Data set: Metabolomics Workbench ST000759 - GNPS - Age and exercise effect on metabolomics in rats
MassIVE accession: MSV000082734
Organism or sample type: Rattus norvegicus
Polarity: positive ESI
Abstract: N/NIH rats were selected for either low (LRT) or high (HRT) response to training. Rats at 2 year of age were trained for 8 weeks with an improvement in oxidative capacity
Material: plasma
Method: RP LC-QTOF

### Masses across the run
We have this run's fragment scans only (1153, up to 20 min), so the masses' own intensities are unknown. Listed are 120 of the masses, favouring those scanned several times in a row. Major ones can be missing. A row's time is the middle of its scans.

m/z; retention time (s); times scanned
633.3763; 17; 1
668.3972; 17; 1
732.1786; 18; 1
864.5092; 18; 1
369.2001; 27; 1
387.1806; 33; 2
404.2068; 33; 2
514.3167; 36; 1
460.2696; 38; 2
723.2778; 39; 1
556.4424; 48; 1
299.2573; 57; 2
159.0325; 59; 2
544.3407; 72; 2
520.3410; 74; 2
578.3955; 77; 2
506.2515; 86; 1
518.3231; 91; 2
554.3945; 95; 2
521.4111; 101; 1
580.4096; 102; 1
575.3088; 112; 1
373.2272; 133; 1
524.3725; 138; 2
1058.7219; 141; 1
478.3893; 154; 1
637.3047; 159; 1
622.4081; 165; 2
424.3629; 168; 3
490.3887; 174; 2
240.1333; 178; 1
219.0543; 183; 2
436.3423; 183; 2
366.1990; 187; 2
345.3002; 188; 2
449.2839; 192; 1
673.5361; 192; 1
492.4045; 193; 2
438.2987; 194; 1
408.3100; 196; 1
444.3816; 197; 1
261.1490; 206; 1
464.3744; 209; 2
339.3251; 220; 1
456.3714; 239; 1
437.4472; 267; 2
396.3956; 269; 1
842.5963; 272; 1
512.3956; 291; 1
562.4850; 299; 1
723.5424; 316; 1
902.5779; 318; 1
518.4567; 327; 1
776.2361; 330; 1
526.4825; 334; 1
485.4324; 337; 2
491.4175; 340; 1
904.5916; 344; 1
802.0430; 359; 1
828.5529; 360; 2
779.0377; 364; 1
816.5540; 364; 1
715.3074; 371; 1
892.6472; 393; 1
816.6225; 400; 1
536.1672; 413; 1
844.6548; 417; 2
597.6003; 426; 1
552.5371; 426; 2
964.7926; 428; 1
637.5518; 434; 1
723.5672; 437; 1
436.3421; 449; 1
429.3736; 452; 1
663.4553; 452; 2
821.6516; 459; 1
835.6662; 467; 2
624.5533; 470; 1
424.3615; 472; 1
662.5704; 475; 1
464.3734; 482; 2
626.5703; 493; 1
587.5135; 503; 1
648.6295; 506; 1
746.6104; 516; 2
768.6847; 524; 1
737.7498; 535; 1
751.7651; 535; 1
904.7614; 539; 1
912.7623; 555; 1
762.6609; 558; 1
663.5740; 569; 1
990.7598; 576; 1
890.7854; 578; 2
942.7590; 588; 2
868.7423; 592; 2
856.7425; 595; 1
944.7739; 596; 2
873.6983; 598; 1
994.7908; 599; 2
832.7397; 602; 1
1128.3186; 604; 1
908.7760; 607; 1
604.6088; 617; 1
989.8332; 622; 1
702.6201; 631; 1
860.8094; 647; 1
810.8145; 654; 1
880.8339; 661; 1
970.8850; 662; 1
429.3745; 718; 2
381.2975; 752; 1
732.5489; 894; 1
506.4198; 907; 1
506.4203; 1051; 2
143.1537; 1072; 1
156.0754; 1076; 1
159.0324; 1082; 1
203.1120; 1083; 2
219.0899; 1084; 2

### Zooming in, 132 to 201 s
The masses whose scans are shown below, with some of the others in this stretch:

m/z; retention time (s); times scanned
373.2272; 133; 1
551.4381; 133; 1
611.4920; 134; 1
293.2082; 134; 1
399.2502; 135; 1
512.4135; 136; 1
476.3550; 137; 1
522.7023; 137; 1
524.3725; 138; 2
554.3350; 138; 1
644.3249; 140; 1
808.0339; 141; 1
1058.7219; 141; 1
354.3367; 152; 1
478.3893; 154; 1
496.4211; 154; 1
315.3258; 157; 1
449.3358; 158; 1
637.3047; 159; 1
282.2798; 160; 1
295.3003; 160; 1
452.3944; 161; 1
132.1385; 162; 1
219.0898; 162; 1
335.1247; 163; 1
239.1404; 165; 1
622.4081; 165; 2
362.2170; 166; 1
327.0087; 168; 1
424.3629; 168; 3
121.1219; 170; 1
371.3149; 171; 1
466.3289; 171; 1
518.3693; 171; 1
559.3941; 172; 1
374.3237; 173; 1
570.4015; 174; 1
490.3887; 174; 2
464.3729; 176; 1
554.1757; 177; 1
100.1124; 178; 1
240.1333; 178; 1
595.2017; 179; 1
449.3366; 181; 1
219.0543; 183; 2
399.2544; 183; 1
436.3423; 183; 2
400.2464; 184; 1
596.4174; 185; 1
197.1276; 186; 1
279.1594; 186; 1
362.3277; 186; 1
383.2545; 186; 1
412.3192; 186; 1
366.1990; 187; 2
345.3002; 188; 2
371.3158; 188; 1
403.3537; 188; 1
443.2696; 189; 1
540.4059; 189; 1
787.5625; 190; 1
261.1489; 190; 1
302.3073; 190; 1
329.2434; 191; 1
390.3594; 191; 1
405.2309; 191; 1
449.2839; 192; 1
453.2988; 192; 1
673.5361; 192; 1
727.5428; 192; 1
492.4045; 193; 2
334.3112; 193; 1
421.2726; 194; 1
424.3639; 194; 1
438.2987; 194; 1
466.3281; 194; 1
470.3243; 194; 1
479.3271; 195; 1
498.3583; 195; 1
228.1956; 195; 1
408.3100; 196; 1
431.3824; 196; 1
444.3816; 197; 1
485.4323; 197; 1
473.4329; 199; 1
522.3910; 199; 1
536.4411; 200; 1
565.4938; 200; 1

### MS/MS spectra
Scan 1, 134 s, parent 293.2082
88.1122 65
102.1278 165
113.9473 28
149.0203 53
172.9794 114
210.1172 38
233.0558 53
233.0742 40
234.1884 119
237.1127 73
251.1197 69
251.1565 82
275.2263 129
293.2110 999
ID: Tentative composition C16H30NaO3+. Another ion of the same compound would help confirm this.

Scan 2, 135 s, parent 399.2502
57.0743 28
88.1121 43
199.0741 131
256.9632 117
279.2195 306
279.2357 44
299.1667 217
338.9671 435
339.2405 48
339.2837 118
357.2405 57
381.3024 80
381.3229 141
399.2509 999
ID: Tentative composition C18H40O7P+.

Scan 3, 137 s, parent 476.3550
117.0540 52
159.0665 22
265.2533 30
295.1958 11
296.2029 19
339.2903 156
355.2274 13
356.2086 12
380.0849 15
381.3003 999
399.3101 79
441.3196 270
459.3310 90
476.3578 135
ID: Tentative composition C25H50NO7+.
Fragment ions: 117.0540 C5H9O3+ | 339.2903 C21H39O3+ loss of C4H11NO4 | 381.3003 C23H41O4+ | 399.3101 C23H43O5+ loss of C2H7NO2 | 441.3196 C25H45O6+ loss of H2O + NH3 | 459.3310 C25H47O7+ loss of NH3 | 476.3578 C25H50NO7+ (precursor)

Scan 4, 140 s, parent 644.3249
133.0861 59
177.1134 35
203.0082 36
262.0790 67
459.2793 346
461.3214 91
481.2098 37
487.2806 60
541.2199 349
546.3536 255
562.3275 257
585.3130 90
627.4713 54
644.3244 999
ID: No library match. Formula: undetermined.

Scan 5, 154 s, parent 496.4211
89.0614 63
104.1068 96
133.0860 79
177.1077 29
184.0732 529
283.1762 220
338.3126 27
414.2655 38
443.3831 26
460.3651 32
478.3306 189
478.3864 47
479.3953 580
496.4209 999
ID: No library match. Formula: undetermined. Mass differences fit NH3 to 479.3953. By mass alone: 104.1068 C5H14NO+. Possible markers: 104.1068 (choline).

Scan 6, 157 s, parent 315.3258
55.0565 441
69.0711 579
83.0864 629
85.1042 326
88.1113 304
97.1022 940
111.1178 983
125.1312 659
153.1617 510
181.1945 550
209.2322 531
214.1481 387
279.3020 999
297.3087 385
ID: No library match. Formula: undetermined. Mass differences fit 2 H2O to 279.3020. By mass alone: 111.1178 C8H15+, 97.1022 C7H13+, 88.1113 C5H14N+, 83.0864 C6H11+, 69.0711 C5H9+.

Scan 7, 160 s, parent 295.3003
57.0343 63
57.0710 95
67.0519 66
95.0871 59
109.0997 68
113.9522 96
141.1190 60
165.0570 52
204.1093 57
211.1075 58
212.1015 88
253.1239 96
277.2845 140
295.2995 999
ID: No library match. Formula: undetermined. By mass alone: 57.0710 C4H9+, 57.0343 C3H5O+.

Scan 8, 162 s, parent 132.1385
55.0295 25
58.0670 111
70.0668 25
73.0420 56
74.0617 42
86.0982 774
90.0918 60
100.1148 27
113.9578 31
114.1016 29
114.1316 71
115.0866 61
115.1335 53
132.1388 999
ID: Tentative composition C7H18NO+. The call may need more than this one scan.

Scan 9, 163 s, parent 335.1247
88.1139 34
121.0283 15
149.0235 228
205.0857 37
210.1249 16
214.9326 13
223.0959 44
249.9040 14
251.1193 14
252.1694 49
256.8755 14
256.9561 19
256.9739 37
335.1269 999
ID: Likely Benzyl butyl phthalate, CCCCOC(=O)c1ccccc1C(=O)OCc1ccccc1 or a close isomer (C19H20O4, [M+Na]+). Estimated probability 0.83. Likely class: Benzene and substituted derivatives. Another ion of the same compound would help confirm this.
Fragment ions: 121.0283 C7H5O2+ | 149.0235 C8H5O3+ loss of C11H15NaO | 205.0857 C12H13O3+ loss of C7H7NaO | 223.0959 C12H15O4+ loss of C7H5Na | 335.1269 C19H20NaO4+ (precursor)

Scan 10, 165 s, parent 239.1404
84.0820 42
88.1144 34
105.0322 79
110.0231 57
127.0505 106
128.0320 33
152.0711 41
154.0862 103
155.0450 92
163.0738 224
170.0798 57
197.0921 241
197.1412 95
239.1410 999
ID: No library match. Formula: undetermined. Mass differences fit C3H6 to 197.0921. By mass alone: 84.0820 C5H10N+. Possible markers: 84.0820 (lysine or pipecolate immonium).

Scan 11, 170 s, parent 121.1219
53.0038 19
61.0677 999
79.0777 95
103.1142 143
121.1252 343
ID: Tentative composition C6H17O2+. Much of the strong signal is not assigned to this ion.

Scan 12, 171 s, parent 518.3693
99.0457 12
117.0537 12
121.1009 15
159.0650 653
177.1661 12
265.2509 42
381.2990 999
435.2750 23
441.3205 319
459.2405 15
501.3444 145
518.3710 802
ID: Tentatively 2,3-diacetyloxypropyl 12-acetyloxyoctadecanoate, CCCCCCC(CCCCCCCCCCC(=O)OCC(COC(C)=O)OC(C)=O)OC(C)=O or a related isomer (C27H48O8, [M+NH4]+). Estimated probability 0.52.
Ranked candidates for C27H48O8 [M+NH4]+: 39% 2,3-diacetyloxypropyl 12-acetyloxyoctadecanoate, CCCCCCC(CCCCCCCCCCC(=O)OCC(COC(C)=O)OC(C)=O)OC(C)=O | 7% 1,3-diacetyloxypropan-2-yl 12-acetyloxyoctadecanoate, CCCCCCC(CCCCCCCCCCC(=O)OC(COC(C)=O)COC(C)=O)OC(C)=O | 4% 2,3-diacetyloxypropyl 10-acetyloxyoctadecanoate, CCCCCCCCC(CCCCCCCCC(=O)OCC(COC(C)=O)OC(C)=O)OC(C)=O | 50% something else
Fragment ions: 159.0650 C7H11O4+ | 265.2509 C18H33O+ | 381.2990 C23H41O4+ loss of C4H11NO4 | 441.3205 C25H45O6+ loss of C2H7NO2 | 501.3444 C27H49O8+ loss of NH3 | 518.3710 C27H52NO8+ (precursor)

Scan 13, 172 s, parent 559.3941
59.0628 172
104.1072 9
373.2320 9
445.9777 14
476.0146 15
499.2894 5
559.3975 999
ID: Tentative composition C29H55N2O8+. Another ion of the same compound would help confirm this.

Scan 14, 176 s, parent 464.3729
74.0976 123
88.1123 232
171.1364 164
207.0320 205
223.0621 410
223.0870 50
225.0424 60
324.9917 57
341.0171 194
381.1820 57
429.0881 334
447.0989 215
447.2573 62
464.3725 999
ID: Reads as siloxane background ion. Estimated probability 0.95.

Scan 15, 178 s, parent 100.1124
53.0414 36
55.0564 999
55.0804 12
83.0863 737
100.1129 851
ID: Ion formula C6H14N+; adduct and structure open.

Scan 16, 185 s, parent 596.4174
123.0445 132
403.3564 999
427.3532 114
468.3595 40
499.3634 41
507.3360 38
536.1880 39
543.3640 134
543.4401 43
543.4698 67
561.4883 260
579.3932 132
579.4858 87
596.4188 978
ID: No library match. Tentative formulas, best first: C33H58NO8+ 0.61. Top candidate: [M+NH4]+ of C33H54O8. If C33H58NO8+: assigned ions: 579.3932 C33H55O8+, 543.3640 C33H51O6+, 499.3634 C28H51O7+, 427.3532 C29H47O2+, 403.3564 C27H47O2+, 123.0445 C7H7O2+.

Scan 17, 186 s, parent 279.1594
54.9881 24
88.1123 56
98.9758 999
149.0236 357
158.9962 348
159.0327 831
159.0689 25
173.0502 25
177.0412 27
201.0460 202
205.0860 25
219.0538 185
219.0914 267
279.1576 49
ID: Tentative composition C16H23O4+. May be an in-source fragment. Much of the strong signal is not assigned to this ion.

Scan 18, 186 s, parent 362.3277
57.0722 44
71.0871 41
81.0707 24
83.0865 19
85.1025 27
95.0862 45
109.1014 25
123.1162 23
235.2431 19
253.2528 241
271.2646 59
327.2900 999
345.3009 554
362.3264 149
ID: Probably MG 17:0, C20H40O4, as [M+NH4]+. Estimated probability 0.83.
Fragment ions: 95.0862 C7H11+ | 253.2528 C17H33O+ | 271.2646 C17H35O2+ loss of C3H9NO2 | 327.2900 C20H39O3+ loss of H2O + NH3 | 345.3009 C20H41O4+ loss of NH3 | 362.3264 C20H44NO4+ (precursor)

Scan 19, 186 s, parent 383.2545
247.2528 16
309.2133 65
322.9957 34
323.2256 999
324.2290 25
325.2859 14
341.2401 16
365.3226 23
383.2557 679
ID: Comes out with scan 18, and together they fit one molecule, C20H40O4, as [M+NH4]+ there and [M+K]+ here. So this ion is probably C20H40KO4+.

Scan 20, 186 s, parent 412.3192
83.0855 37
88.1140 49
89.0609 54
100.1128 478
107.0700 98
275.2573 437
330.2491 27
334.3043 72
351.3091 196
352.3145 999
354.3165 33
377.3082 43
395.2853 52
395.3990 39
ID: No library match. Formula: undetermined. By mass alone: 107.0700 C4H11O3+, 100.1128 C6H14N+, 89.0609 C4H9O2+.

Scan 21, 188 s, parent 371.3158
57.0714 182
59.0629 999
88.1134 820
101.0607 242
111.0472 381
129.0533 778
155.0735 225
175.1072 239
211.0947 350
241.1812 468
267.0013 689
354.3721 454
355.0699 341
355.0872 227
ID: Tentative composition C22H43O4+.

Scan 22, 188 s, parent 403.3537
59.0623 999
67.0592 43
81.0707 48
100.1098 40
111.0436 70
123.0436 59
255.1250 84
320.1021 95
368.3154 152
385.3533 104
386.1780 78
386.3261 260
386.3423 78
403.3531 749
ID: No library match. Formula: undetermined. Mass differences fit NH3 to 386.3261, H2O + NH3 to 368.3154.

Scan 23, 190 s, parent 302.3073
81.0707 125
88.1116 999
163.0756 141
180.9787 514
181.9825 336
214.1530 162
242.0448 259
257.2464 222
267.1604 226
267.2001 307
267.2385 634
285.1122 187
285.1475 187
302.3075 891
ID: Tentative composition C18H40NO2+.

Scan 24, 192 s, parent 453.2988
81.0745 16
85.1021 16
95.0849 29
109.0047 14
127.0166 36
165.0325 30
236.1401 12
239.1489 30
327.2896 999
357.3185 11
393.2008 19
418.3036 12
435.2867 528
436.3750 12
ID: Ion C22H46O7P+, likely [M+H]+ of C22H45O7P; structure open. Estimated probability 0.83.
Ranked candidates for C22H45O7P [M+H]+: 15% CCCCCCCCCCCCCCCCC(=O)OCC(O)COP(=O)(OC)OC (in silico) | 85% something else
Fragment ions: 327.2896 C20H39O3+ loss of C2H7O4P | 435.2867 C22H44O6P+ loss of H2O

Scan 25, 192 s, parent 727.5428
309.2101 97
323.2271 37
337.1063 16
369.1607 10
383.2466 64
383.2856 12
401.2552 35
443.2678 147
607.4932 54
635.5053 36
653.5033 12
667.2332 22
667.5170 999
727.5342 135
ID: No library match. Tentative formulas, best first: C38H81O8P2+ 0.13. Mass differences fit C2H4O2 to 667.5170.

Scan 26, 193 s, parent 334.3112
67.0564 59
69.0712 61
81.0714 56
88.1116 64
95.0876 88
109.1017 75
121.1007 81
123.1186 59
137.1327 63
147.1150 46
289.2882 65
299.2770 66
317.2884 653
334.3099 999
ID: Ion formula C22H40NO+; adduct and structure open. This scan alone may not settle the call.

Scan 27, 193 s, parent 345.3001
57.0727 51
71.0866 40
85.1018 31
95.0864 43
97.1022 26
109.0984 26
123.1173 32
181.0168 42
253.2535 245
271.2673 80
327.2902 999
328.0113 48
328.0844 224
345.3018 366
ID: Elutes with scan 18, and the two masses fit one molecule, C20H40O4, as [M+NH4]+ there and [M+H]+ here. Tentatively the lipid MG 17:0 (C20H40O4, [M+H]+). Estimated probability 0.62.
Fragment ions: 95.0864 C7H11+ | 253.2535 C17H33O+ loss of C3H8O3 | 327.2902 C20H39O3+ loss of H2O | 345.3018 C20H41O4+ (precursor)

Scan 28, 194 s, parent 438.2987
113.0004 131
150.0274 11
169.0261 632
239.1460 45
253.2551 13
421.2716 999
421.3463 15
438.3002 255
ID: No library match. Tentative formulas, best first: C26H41NNaO3+ 0.09. Mass differences fit NH3 to 421.2716.

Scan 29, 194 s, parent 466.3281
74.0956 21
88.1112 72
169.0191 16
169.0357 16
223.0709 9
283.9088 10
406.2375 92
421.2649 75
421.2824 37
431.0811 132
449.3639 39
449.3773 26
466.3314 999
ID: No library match. Formula: undetermined. By mass alone: 88.1112 C5H14N+, 74.0956 C4H12N+.

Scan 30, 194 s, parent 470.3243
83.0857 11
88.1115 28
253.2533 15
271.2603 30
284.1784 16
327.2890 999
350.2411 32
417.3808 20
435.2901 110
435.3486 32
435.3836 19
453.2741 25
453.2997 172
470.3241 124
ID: Elutes with scan 24, and together they fit one molecule, C22H45O7P, as [M+H]+ there and [M+NH4]+ here. So this ion is probably C22H49NO7P+.
Ranked candidates for C22H45O7P [M+NH4]+: 14% CCCCCCCCCCCCCCCCC(=O)OCC(O)COP(=O)(OC)OC (in silico) | 5% CCCCCCCCCCCCCCCCC(=O)OCC(O)COP(=O)(O)OCC (in silico) | 81% something else
Fragment ions: 327.2890 C20H39O3+ | 435.2901 C22H44O6P+ loss of H2O + NH3 | 453.2997 C22H46O7P+ loss of NH3 | 470.3241 C22H49NO7P+ (precursor)

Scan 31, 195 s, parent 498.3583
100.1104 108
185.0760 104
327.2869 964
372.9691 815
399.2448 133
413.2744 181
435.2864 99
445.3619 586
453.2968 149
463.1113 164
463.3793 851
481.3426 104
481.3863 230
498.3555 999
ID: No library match. Formula: undetermined. Mass differences fit C2H7N to 453.2968.

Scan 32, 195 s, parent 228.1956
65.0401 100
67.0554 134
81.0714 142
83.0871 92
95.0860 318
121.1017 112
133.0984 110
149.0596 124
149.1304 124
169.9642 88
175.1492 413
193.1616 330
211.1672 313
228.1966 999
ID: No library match. Formula: undetermined. Mass differences fit NH3 to 211.1672. By mass alone: 95.0860 C7H11+, 67.0554 C5H7+.

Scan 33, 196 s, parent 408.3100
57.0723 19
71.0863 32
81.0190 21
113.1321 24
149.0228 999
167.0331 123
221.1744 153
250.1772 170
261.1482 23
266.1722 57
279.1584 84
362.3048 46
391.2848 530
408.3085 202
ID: Ion C24H42NO4+, likely [M+NH4]+ of C24H38O4; structure open. Estimated probability 0.87.
Fragment ions: 149.0228 C8H5O3+ | 167.0331 C8H7O4+ | 221.1744 C11H25O4+ loss of C13H17N | 279.1584 C16H23O4+ loss of C8H19N | 362.3048 C23H40NO2+ loss of CH2O2 | 391.2848 C24H39O4+ loss of NH3 | 408.3085 C24H42NO4+ (precursor)

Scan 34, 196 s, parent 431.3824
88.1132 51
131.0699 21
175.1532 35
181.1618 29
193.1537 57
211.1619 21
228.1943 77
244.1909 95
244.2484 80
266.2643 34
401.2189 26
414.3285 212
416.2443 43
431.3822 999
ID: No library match. Formula: undetermined. By mass alone: 88.1132 C5H14N+.

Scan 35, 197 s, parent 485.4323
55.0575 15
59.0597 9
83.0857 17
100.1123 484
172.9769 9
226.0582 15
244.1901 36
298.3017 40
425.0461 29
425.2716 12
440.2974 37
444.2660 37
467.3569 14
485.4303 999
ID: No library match. Tentative formulas, best first: C28H57N2O4+ 0.36. By mass alone: 100.1123 C6H14N+.

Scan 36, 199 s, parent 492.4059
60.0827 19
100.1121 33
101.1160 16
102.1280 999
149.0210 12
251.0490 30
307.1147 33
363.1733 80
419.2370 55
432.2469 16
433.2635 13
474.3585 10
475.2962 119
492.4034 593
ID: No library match. Tentative formulas, best first: C30H54NO4+ 0.29. By mass alone: 102.1280 C6H16N+.

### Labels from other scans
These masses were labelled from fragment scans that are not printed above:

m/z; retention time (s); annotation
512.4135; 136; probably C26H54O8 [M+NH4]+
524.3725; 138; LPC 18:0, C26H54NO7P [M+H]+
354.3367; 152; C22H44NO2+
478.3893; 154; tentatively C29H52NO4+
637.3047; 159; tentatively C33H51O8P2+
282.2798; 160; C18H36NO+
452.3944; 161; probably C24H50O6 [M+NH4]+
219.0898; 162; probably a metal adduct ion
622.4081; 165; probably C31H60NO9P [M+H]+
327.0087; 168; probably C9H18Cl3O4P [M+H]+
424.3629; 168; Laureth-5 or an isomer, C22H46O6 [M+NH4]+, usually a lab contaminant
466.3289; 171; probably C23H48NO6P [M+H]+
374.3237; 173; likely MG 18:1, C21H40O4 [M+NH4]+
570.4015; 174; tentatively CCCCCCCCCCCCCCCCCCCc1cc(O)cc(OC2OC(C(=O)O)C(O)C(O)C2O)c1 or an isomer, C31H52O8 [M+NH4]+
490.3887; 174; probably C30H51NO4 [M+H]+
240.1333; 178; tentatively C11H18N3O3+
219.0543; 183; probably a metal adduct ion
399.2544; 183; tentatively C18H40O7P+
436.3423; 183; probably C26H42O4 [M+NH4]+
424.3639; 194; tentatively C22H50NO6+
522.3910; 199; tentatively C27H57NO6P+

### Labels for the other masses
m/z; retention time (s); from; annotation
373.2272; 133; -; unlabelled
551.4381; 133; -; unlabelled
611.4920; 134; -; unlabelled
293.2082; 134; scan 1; tentatively C16H30NaO3+
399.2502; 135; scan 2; tentatively C18H40O7P+
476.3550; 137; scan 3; tentatively C25H50NO7+
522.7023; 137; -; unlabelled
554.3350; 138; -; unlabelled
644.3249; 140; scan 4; unlabelled
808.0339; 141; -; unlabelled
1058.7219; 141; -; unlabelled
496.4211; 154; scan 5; unlabelled
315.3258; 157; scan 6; unlabelled
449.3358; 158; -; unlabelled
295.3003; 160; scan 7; unlabelled
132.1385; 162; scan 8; tentatively C7H18NO+
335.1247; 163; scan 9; likely Benzyl butyl phthalate or an isomer, C19H20O4 [M+Na]+, usually a lab contaminant
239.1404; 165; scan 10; unlabelled
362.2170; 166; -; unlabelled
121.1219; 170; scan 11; tentatively C6H17O2+ (the spectrum may be mixed)
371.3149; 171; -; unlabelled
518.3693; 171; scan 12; tentatively 2,3-diacetyloxypropyl 12-acetyloxyoctadecanoate or an isomer, C27H48O8 [M+NH4]+
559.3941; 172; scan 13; tentatively C29H55N2O8+
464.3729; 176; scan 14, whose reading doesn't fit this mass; unlabelled
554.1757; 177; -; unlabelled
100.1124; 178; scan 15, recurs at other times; probably C6H14N+ (perhaps background, or a peak's tail)
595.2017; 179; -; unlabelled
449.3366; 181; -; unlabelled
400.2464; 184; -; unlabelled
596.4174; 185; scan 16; unlabelled
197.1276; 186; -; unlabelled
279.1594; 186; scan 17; tentatively C16H23O4+ (the spectrum may be mixed)
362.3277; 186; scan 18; likely MG 17:0, C20H40O4 [M+NH4]+
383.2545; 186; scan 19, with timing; probably [M+K]+ of the molecule that gives 362.3277 (likely MG 17:0)
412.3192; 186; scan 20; unlabelled
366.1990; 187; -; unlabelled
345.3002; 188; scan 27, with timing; probably [M+H]+ of the molecule that gives 362.3277 (likely MG 17:0)
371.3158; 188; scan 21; tentatively C22H43O4+
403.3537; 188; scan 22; unlabelled
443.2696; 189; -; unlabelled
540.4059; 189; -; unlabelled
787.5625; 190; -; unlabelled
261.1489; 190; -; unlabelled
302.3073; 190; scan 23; tentatively C18H40NO2+
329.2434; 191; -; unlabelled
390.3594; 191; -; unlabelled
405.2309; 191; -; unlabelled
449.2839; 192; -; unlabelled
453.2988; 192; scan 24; probably C22H45O7P [M+H]+
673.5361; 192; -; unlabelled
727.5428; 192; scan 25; unlabelled
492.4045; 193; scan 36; unlabelled
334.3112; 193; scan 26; probably C22H40NO+
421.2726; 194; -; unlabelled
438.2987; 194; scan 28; unlabelled
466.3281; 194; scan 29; unlabelled
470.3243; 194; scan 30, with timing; probably [M+NH4]+ of the molecule that gives 453.2988 (C22H45O7P)
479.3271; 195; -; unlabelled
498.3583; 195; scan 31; unlabelled
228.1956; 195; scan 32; unlabelled
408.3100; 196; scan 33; probably C24H38O4 [M+NH4]+
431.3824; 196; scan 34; unlabelled
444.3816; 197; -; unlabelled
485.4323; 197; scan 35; unlabelled
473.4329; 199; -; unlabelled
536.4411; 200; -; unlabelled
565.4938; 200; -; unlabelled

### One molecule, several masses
- At 186 s, 3 masses probably come from one molecule, likely MG 17:0 (C20H40O4): 362.3277 [M+NH4]+, 345.3002 [M+H]+ and 383.2545 [M+K]+.
- At 192 s, 2 masses probably come from one molecule, C22H45O7P: 453.2988 [M+H]+ and 470.3243 [M+NH4]+.